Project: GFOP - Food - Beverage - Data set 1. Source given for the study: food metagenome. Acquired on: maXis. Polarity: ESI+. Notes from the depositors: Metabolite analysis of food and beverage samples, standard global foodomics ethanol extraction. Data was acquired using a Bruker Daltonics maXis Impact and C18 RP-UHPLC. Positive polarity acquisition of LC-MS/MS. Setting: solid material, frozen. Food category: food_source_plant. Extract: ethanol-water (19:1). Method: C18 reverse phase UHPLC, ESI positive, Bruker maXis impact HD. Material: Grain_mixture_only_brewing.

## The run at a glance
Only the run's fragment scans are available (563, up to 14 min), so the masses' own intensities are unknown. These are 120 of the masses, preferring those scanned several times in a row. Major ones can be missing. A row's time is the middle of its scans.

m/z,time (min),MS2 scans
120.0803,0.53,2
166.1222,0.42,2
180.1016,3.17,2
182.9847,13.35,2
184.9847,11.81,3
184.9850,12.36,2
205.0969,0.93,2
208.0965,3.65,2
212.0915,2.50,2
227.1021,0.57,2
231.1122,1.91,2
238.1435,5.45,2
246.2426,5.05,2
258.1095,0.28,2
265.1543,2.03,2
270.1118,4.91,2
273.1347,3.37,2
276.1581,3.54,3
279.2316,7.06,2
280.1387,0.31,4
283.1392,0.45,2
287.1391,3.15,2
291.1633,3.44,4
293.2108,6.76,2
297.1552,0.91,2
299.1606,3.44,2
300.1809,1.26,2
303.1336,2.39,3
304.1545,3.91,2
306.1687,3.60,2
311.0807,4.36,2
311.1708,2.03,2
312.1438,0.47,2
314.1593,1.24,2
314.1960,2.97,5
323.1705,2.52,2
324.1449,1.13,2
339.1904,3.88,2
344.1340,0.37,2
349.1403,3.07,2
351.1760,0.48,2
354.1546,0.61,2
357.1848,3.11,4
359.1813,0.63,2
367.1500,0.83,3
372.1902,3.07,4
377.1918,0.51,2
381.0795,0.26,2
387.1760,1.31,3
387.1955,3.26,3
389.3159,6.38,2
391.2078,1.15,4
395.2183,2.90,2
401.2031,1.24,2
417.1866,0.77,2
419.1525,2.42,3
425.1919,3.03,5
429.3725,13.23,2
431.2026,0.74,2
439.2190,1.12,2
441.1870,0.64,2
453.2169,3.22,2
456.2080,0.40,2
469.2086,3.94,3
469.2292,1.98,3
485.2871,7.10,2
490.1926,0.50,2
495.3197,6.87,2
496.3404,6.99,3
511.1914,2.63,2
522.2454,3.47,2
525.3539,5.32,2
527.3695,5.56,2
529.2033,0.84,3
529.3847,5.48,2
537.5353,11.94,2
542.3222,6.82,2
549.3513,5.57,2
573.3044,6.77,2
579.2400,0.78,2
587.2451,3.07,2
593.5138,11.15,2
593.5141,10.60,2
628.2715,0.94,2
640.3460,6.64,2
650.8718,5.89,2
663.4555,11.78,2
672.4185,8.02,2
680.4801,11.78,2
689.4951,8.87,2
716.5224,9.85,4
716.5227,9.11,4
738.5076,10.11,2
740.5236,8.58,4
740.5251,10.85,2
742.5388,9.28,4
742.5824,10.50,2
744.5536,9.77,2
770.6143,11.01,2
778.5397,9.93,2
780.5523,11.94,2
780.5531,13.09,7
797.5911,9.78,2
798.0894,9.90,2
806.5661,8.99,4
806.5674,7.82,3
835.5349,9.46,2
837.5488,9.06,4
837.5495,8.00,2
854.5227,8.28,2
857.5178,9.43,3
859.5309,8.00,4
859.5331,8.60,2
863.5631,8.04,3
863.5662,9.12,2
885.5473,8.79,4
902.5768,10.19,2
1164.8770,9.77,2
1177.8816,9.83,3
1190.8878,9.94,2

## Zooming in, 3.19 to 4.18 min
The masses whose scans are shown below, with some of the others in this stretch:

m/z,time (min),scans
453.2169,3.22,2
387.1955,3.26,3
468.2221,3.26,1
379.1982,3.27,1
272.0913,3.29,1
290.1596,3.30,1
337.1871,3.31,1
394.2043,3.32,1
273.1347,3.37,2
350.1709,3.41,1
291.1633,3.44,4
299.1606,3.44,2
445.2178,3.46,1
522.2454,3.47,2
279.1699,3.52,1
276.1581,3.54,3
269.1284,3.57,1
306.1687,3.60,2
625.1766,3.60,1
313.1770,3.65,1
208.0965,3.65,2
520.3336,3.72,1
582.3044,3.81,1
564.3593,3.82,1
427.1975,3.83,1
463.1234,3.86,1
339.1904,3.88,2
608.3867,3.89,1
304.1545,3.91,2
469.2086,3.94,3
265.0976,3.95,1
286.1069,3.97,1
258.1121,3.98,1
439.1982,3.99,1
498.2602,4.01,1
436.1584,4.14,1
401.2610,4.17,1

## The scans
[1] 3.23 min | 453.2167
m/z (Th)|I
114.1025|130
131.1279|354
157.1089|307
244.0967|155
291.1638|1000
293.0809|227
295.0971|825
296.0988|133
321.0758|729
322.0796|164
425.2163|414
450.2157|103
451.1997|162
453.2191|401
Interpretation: Precursor loses C6H10O5 to 291.1638. By mass alone: 131.1279 C5H15N4+. No formula scored well. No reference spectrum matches.

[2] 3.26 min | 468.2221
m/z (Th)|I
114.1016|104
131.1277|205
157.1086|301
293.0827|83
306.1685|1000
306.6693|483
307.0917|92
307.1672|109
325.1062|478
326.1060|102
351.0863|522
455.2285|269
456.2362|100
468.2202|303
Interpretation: Precursor loses C6H10O5 to 306.1685. By mass alone: 131.1277 C5H15N4+. No formula scored well. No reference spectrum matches.

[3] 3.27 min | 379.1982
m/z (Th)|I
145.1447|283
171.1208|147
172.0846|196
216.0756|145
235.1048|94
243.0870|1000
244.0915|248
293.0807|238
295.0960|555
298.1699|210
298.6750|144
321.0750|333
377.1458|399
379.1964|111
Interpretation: By mass alone: 145.1447 C6H17N4+. No formula scored well. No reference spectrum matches.

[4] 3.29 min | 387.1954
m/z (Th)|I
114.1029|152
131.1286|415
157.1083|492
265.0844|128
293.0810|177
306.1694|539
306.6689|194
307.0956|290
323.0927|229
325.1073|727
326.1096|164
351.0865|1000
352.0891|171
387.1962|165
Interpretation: By mass alone: 131.1286 C5H15N4+. No formula scored well. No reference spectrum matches.

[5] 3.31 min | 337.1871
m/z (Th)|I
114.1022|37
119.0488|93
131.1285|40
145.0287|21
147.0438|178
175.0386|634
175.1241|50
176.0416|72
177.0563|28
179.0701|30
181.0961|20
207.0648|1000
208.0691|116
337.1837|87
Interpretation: Tentatively Sinapoylagmatine, COc1cc(C=CC(=O)NCCCCN=C(N)N)cc(OC)c1O (C16H24N4O4, [M+H]+). Confidence 0.66. Class: Cinnamic acids and derivatives.
Fragment ions: 119.0488 = C8H7O+; 147.0438 = C9H7O2+ (C7H18N4O2 lost); 175.0386 = C10H7O3+ (C6H18N4O lost); 207.0648 = C11H11O4+ (C5H14N4 lost); 337.1837 = C16H25N4O4+ (precursor)
Ranked candidates for C16H24N4O4 [M+H]+: Sinapoylagmatine, COc1cc(C=CC(=O)NCCCCN=C(N)N)cc(OC)c1O 0.66; none of these 0.34

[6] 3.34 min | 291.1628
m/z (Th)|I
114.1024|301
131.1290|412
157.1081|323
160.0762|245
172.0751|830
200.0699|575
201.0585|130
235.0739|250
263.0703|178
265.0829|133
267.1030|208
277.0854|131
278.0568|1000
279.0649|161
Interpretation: Reads as calcium adduct ion (CaC16H27O2+). Confidence 0.54.

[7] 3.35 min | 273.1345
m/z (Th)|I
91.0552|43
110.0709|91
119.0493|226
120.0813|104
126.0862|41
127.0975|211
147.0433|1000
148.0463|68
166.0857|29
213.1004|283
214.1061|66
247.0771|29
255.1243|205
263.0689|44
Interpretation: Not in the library, but it fragments like Coumaroyl agmatine (NC(N)=NCCCCNC(=O)C=Cc1ccc(O)cc1) offset by -4.0313 = -H4. So [M+H]+ of C14H16N4O2. The formula is firmer than the structure.
Fragment ions: 91.0552 = C7H7+ (C7H10N4O2 lost); 110.0709 = C5H8N3+ (C9H9NO2 lost); 119.0493 = C8H7O+ (C6H10N4O lost); 127.0975 = C5H11N4+ (C9H6O2 lost); 147.0433 = C9H7O2+ (C5H10N4 lost); 213.1004 = C13H13N2O+ (CH4N2O lost)

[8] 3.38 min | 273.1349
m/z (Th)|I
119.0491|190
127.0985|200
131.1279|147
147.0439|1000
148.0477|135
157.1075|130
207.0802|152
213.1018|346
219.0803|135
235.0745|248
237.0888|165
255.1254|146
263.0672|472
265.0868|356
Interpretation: Likely metal adduct ion. Confidence 0.51.

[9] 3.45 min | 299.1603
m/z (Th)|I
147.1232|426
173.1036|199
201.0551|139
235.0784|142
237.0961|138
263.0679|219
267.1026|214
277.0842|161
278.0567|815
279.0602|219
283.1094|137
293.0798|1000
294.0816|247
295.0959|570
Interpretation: By mass alone: 147.1232 C5H15N4O+. No formula scored well. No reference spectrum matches.

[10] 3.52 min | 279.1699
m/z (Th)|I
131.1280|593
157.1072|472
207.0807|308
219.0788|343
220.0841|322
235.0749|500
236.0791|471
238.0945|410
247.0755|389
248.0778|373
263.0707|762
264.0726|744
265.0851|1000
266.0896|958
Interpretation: Composition C15H23N2O3+; not identified further. This scan alone may not settle the call. Much of the strong signal is not assigned to this ion.

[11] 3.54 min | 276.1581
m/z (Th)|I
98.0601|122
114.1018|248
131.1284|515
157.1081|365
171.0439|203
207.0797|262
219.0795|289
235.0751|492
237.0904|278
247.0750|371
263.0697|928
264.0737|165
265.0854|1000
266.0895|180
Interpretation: By mass alone: 131.1284 C5H15N4+. No formula scored well. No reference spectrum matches.

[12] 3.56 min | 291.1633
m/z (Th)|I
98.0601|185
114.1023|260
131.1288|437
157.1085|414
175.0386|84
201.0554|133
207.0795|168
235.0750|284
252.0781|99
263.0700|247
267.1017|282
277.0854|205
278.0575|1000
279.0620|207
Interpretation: By mass alone: 131.1288 C5H15N4+. No formula scored well. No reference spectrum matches.

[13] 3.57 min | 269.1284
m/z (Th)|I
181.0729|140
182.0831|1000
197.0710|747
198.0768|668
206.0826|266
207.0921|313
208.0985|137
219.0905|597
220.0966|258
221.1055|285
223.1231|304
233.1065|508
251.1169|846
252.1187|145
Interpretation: Tentatively 5-(9H-pyrido[3,4-b]indol-1-yl)pent-2-ene-1,5-diol, OCC=CCC(O)c1nccc2c1[nH]c1ccccc12 or a related isomer (C16H16N2O2, [M+H]+). Confidence 0.50. Class: Harmala alkaloids.
Fragment ions: 197.0710 = C12H9N2O+ (C4H8O lost); 207.0921 = C14H11N2+ (C2H6O2 lost); 219.0905 = C15H11N2+; 221.1055 = C15H13N2+ (CH4O2 lost); 223.1231 = C15H15N2+ (CH2O2 lost); 233.1065 = C16H13N2+ (2 H2O lost); 251.1169 = C16H15N2O+ (H2O lost)
Ranked candidates for C16H16N2O2 [M+H]+: 5-(9H-pyrido[3,4-b]indol-1-yl)pent-2-ene-1,5-diol, OCC=CCC(O)c1nccc2c1[nH]c1ccccc12 0.40; [(2R,5S)-5-(9H-pyrido[3,4-b]indol-1-yl)oxolan-2-yl]methanol, OCC1CCC(c2nccc3c2[nH]c2ccccc23)O1 0.08; C=C(CO)CC(O)c1nccc2c1[nH]c1ccccc12 (in silico) 0.04; none of these 0.48

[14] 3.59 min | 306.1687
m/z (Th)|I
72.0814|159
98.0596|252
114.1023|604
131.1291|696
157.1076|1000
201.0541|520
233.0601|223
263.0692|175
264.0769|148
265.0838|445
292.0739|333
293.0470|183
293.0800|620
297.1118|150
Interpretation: Composition C15H25NNaO4+; not identified further. Another ion of the same compound would help confirm this. Much of the strong signal is not assigned to this ion.

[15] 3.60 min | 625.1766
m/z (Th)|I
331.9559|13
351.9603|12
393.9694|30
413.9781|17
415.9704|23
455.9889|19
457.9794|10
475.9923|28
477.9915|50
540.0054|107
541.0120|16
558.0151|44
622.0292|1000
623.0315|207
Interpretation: Composition C28H33O16+; not identified further. Much of the strong signal is not assigned to this ion.

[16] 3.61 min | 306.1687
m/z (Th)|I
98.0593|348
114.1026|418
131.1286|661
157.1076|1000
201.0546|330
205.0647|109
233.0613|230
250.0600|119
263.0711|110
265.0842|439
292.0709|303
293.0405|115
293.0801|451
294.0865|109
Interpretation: Composition C15H25NNaO4+; not identified further. Another ion of the same compound would help confirm this. Much of the strong signal is not assigned to this ion.

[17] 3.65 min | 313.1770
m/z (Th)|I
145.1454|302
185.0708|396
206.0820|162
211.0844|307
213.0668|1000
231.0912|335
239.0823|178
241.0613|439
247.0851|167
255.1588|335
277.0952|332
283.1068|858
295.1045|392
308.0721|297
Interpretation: By mass alone: 145.1454 C6H17N4+. No formula scored well. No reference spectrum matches.

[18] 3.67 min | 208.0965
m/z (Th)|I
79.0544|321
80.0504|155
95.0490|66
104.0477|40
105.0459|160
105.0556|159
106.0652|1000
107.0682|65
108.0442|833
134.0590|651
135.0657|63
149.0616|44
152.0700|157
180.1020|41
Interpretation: Composition C11H14NO3+; not identified further. Confidence 1.00.
Fragment ions: 79.0544 = C6H7+ (C5H7NO3 lost); 80.0504 = C5H6N+ (C6H8O3 lost); 95.0490 = C6H7O+ (C5H7NO2 lost); 106.0652 = C7H8N+ (C4H6O3 lost); 108.0442 = C6H6NO+ (C5H8O2 lost); 134.0590 = C8H8NO+ (C3H6O2 lost); 152.0700 = C8H10NO2+ (C3H4O lost); 180.1020 = C10H14NO2+ (CO lost)

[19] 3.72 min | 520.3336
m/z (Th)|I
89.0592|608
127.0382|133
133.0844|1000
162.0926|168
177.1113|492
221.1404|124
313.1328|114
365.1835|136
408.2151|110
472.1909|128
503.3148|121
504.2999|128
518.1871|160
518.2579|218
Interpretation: Likely undecaethylene glycol, OCCOCCOCCOCCOCCOCCOCCOCCOCCOCCOCCO (C22H46O12, [M+NH4]+). Confidence 0.74. Class: Organooxygen compounds.
Fragment ions: 89.0592 = C4H9O2+; 127.0382 = C6H7O3+; 133.0844 = C6H13O3+; 177.1113 = C8H17O4+; 504.2999 = C21H46NO12+ (CH4 lost)
Ranked candidates for C22H46O12 [M+NH4]+: undecaethylene glycol, OCCOCCOCCOCCOCCOCCOCCOCCOCCOCCOCCO 0.74; CCOC(O)COCCOCCOCCOCCOCCOCCOCCOCCOCCO 0.04; none of these 0.22

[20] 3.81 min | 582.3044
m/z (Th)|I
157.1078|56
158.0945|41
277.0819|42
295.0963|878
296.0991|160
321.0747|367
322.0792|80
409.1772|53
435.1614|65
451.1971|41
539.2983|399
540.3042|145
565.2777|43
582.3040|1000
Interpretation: Ion C29H40N7O6+, likely [M+H]+ of C29H39N7O6; structure open. Confidence 0.80. Class: 2-arylbenzofuran flavonoids.
Fragment ions: 157.1078 = C6H13N4O+; 158.0945 = C11H12N+; 321.0747 = C19H13O5+; 435.1614 = C23H23N4O5+ (C6H17N3O lost); 451.1971 = C24H27N4O5+ (C5H13N3O lost); 539.2983 = C28H39N6O5+ (HNCO lost); 565.2777 = C29H37N6O6+ (NH3 lost); 582.3040 = C29H40N7O6+ (precursor)
Ranked candidates for C29H39N7O6 [M+H]+: COc1cc(C2Oc3ccc(C=CC(=O)NCCCCNC(N)=O)cc3C2C(=O)NCCCCNC(=N)N)ccc1O (in silico) 0.17; none of these 0.83

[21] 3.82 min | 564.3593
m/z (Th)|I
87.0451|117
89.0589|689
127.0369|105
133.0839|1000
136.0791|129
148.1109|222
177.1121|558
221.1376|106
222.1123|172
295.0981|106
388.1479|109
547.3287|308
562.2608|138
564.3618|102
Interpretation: Composition C24H54NO13+; not identified further. Confidence 1.00. Class: Organooxygen compounds.
Fragment ions: 89.0589 = C4H9O2+; 177.1121 = C8H17O4+; 221.1376 = C10H21O5+; 222.1123 = C12H16NO3+; 547.3287 = C24H51O13+ (NH3 lost); 564.3618 = C24H54NO13+ (precursor)

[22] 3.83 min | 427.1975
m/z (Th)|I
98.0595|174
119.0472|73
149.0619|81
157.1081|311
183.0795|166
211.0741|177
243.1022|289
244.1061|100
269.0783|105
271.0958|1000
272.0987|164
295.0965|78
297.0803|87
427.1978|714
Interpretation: Best ion formula, uncertain: C21H31O9+. Another ion of the same compound would help confirm this. Much of the strong signal is not assigned to this ion.

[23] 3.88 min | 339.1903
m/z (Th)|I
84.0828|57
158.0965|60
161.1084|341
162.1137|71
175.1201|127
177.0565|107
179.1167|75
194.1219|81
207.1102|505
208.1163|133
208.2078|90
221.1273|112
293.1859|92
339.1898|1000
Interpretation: Best ion formula, uncertain: C17H27N2O5+. Confidence 0.51.
Fragment ions: 158.0965 = C11H12N+ (C6H15NO5 lost); 179.1167 = C10H15N2O+ (C7H12O4 lost); 221.1273 = C12H17N2O2+ (C5H10O3 lost); 293.1859 = C16H25N2O3+ (CH2O2 lost); 339.1898 = C17H27N2O5+ (precursor)

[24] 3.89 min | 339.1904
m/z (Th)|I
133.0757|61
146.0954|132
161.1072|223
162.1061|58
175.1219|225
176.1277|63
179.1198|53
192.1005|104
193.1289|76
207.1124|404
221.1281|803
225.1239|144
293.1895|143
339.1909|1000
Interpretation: Best ion formula, uncertain: C17H27N2O5+. Another ion of the same compound would help confirm this. Confidence 0.66.
Fragment ions: 133.0757 = C8H9N2+; 146.0954 = C10H12N+ (C7H15NO5 lost); 161.1072 = C10H13N2+ (C7H14O5 lost); 175.1219 = C11H15N2+ (C6H12O5 lost); 192.1005 = C11H14NO2+ (C6H13NO3 lost); 207.1124 = C11H15N2O2+ (C6H12O3 lost); 221.1281 = C12H17N2O2+ (C5H10O3 lost); 225.1239 = C11H17N2O3+ (C6H10O2 lost); 339.1909 = C17H27N2O5+ (precursor)

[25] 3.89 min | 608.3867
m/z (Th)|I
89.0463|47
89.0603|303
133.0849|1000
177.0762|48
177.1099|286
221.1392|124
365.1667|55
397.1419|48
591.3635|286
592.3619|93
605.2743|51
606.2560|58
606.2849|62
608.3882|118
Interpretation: Likely HO-PEG13-OH, OCCOCCOCCOCCOCCOCCOCCOCCOCCOCCOCCOCCOCCO (C26H54O14, [M+NH4]+). Confidence 0.80. Class: Organooxygen compounds. This scan alone may not settle the call.
Fragment ions: 89.0603 = C4H9O2+; 133.0849 = C6H13O3+; 177.0762 = C7H13O5+; 221.1392 = C10H21O5+; 608.3882 = C26H58NO14+ (precursor)
Ranked candidates for C26H54O14 [M+NH4]+: HO-PEG13-OH, OCCOCCOCCOCCOCCOCCOCCOCCOCCOCCOCCOCCOCCO 0.80; none of these 0.20

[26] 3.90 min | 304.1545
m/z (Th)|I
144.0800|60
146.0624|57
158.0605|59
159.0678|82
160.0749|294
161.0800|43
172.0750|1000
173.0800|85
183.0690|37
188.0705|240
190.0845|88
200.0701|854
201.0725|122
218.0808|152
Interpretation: Ion C17H22NO4+, likely [M+H]+ of C17H21NO4; structure open. Confidence 0.88.
Fragment ions: 144.0800 = C10H10N+ (C7H12O4 lost); 158.0605 = C10H8NO+ (C7H14O3 lost); 160.0749 = C10H10NO+ (C7H12O3 lost); 172.0750 = C11H10NO+ (C6H12O3 lost); 188.0705 = C11H10NO2+ (C6H12O2 lost); 190.0845 = C11H12NO2+ (C6H10O2 lost); 200.0701 = C12H10NO2+ (C5H12O2 lost); 218.0808 = C12H12NO3+ (C5H10O lost)

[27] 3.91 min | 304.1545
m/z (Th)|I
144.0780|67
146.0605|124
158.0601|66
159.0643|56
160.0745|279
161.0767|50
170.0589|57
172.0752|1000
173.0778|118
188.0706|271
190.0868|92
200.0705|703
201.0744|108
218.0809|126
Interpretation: Ion C17H22NO4+, likely [M+H]+ of C17H21NO4; structure open. Confidence 0.88.
Fragment ions: 146.0605 = C9H8NO+ (C8H14O3 lost); 158.0601 = C10H8NO+ (C7H14O3 lost); 159.0643 = C7H11O4+ (C10H11N lost); 160.0745 = C10H10NO+ (C7H12O3 lost); 170.0589 = C11H8NO+ (C6H14O3 lost); 172.0752 = C11H10NO+ (C6H12O3 lost); 188.0706 = C11H10NO2+ (C6H12O2 lost); 190.0868 = C11H12NO2+ (C6H10O2 lost); 200.0705 = C12H10NO2+ (C5H12O2 lost); 218.0809 = C12H12NO3+ (C5H10O lost)

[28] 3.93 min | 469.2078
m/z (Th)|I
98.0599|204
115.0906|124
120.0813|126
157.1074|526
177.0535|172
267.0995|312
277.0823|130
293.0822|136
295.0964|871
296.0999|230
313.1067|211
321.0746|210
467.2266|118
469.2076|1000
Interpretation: Ion C24H29N4O6+, likely [M+H]+ of C24H28N4O6; structure open. Confidence 0.82.
Fragment ions: 98.0599 = C5H8NO+; 120.0813 = C8H10N+; 157.1074 = C6H13N4O+; 177.0535 = C10H9O3+; 267.0995 = C17H15O3+; 277.0823 = C13H13N2O5+ (C11H16N2O lost); 295.0964 = C18H15O4+ (C6H14N4O2 lost); 313.1067 = C18H17O5+ (C6H12N4O lost); 321.0746 = C19H13O5+ (C5H16N4O lost); 469.2076 = C24H29N4O6+ (precursor)

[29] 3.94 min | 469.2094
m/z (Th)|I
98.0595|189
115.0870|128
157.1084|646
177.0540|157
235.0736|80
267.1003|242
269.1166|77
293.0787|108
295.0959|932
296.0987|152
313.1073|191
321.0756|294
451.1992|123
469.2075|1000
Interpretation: Ion C24H29N4O6+, likely [M+H]+ of C24H28N4O6; structure open. This scan alone may not settle the call. Confidence 0.79.
Fragment ions: 98.0595 = C5H8NO+; 115.0870 = C5H11N2O+; 157.1084 = C6H13N4O+; 177.0540 = C10H9O3+; 235.0736 = C16H11O2+; 267.1003 = C17H15O3+; 269.1166 = C17H17O3+; 293.0787 = C18H13O4+ (C6H16N4O2 lost); 295.0959 = C18H15O4+ (C6H14N4O2 lost); 313.1073 = C18H17O5+ (C6H12N4O lost); 321.0756 = C19H13O5+ (C5H16N4O lost); 451.1992 = C24H27N4O5+ (H2O lost); 469.2075 = C24H29N4O6+ (precursor)

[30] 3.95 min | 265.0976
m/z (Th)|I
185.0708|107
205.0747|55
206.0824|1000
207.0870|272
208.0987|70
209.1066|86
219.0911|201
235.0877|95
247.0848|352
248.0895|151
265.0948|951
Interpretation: Likely Perlolyrine, OCc1ccc(-c2nccc3c2[nH]c2ccccc23)o1 (C16H12N2O2, [M+H]+). Confidence 0.74.
Fragment ions: 185.0708 = C11H9N2O+ (C5H4O lost); 205.0747 = C14H9N2+ (C2H4O2 lost); 209.1066 = C14H13N2+ (C2O2 lost); 219.0911 = C15H11N2+ (CH2O2 lost); 247.0848 = C16H11N2O+ (H2O lost); 265.0948 = C16H13N2O2+ (precursor)
Ranked candidates for C16H12N2O2 [M+H]+: Perlolyrine, OCc1ccc(-c2nccc3c2[nH]c2ccccc23)o1 0.74; none of these 0.26

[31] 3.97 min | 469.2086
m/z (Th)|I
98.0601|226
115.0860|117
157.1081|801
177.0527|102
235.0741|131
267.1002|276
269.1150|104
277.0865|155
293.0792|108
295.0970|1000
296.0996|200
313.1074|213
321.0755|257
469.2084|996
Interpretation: Ion C24H29N4O6+, likely [M+H]+ of C24H28N4O6; structure open. Confidence 0.85.
Fragment ions: 98.0601 = C5H8NO+; 115.0860 = C5H11N2O+; 157.1081 = C6H13N4O+; 235.0741 = C16H11O2+; 267.1002 = C17H15O3+; 269.1150 = C17H17O3+; 277.0865 = C18H13O3+ (C6H16N4O3 lost); 293.0792 = C18H13O4+ (C6H16N4O2 lost); 295.0970 = C18H15O4+ (C6H14N4O2 lost); 313.1074 = C18H17O5+ (C6H12N4O lost); 321.0755 = C19H13O5+ (C5H16N4O lost); 469.2084 = C24H29N4O6+ (precursor)

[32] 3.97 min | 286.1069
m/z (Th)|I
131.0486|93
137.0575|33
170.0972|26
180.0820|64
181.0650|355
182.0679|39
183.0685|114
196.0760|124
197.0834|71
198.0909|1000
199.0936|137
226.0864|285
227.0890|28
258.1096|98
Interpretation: Ion C16H16NO4+, likely [M+H]+ of C16H15NO4; structure open. Confidence 0.70.
Fragment ions: 131.0486 = C9H7O+ (C7H9NO3 lost); 181.0650 = C13H9O+ (C3H7NO3 lost); 196.0760 = C13H10NO+ (C3H6O3 lost); 198.0909 = C13H12NO+ (C3H4O3 lost); 226.0864 = C14H12NO2+ (C2H4O2 lost); 258.1096 = C15H16NO3+ (CO lost)

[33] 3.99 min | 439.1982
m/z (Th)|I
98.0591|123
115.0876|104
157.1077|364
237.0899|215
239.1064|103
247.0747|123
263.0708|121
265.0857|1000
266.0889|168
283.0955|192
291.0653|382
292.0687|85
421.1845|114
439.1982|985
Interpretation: Tentatively NC(N)=NCCCCNC(=O)C1c2cc(C=CC(=O)O)ccc2OC1c1ccc(O)cc1 or a related isomer (C23H26N4O5, [M+H]+). Confidence 0.51.
Fragment ions: 98.0591 = C5H8NO+; 157.1077 = C6H13N4O+; 237.0899 = C16H13O2+; 239.1064 = C16H15O2+; 247.0747 = C17H11O2+ (C6H16N4O3 lost); 263.0708 = C17H11O3+ (C6H16N4O2 lost); 265.0857 = C17H13O3+ (C6H14N4O2 lost); 283.0955 = C17H15O4+ (C6H12N4O lost); 291.0653 = C18H11O4+ (C5H16N4O lost); 421.1845 = C23H25N4O4+ (H2O lost); 439.1982 = C23H27N4O5+ (precursor)
Ranked candidates for C23H26N4O5 [M+H]+: NC(N)=NCCCCNC(=O)C1c2cc(C=CC(=O)O)ccc2OC1c1ccc(O)cc1 0.38; NC(N)=NCCCCNC(=O)C=Cc1ccc2c(c1)C(C(=O)O)C(c1ccc(O)cc1)O2 0.07; N=C(N)NCCCCNC(=O)C1C(=Cc2ccc(O)cc2)C(=O)OC1c1ccc(O)cc1 (in silico) 0.03; none of these 0.52

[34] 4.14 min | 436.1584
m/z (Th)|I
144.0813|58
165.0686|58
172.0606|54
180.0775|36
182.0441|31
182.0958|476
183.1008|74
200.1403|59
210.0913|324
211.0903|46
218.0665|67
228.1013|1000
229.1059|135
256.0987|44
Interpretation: Best ion formula, uncertain: C21H26NO9+. Confidence 0.76.
Fragment ions: 144.0813 = C10H10N+; 165.0686 = C13H9+; 172.0606 = C7H10NO4+; 182.0958 = C13H12N+; 210.0913 = C14H12NO+; 218.0665 = C8H12NO6+; 228.1013 = C14H14NO2+

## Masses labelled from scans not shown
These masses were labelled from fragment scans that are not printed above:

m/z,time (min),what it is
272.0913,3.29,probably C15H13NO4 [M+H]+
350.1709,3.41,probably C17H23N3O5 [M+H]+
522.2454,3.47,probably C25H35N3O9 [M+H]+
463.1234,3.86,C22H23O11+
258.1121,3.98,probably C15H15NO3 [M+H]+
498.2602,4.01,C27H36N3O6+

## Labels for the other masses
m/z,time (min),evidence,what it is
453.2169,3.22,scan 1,unknown
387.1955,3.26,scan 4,unknown
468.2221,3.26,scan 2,unknown
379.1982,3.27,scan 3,unknown
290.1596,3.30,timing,probably [M+NH4]+ of the molecule that gives 273.1347 (C14H16N4O2)
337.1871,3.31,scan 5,"tentatively Sinapoylagmatine, C16H24N4O4 [M+H]+"
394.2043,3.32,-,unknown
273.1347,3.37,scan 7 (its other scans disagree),probably C14H16N4O2 [M+H]+
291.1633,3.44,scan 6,probably a calcium adduct ion
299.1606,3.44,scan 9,unknown
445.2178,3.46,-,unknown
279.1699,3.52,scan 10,probably C15H23N2O3+ (the spectrum may be mixed)
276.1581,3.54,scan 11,unknown
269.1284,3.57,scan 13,"tentatively 5-(9H-pyrido[3,4-b]indol-1-yl)pent-2-ene-1,5-diol or an isomer, C16H16N2O2 [M+H]+"
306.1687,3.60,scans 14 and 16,probably C15H25NNaO4+ (the spectrum may be mixed)
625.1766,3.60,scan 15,probably C28H33O16+ (the spectrum may be mixed)
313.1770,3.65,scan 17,unknown
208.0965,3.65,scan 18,C11H14NO3+
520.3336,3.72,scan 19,"likely undecaethylene glycol, C22H46O12 [M+NH4]+, usually a lab contaminant"
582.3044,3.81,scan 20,probably C29H39N7O6 [M+H]+
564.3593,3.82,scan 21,C24H54NO13+
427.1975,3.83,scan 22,tentatively C21H31O9+ (the spectrum may be mixed)
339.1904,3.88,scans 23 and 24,tentatively C17H27N2O5+
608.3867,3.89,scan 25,"likely HO-PEG13-OH, C26H54O14 [M+NH4]+, usually a lab contaminant"
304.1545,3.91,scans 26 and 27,probably C17H21NO4 [M+H]+
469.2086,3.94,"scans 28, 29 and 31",probably C24H28N4O6 [M+H]+
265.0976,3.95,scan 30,"likely Perlolyrine, C16H12N2O2 [M+H]+"
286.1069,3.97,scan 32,probably C16H15NO4 [M+H]+
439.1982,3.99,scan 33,"tentatively NC(N)=NCCCCNC(=O)C1c2cc(C=CC(=O)O)ccc2OC1c1ccc(O)cc1 or an isomer, C23H26N4O5 [M+H]+"
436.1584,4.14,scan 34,tentatively C21H26NO9+
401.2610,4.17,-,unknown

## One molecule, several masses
- At 3.37 min, 2 masses probably come from one molecule, C14H16N4O2: 273.1347 [M+H]+ and 290.1596 [M+NH4]+.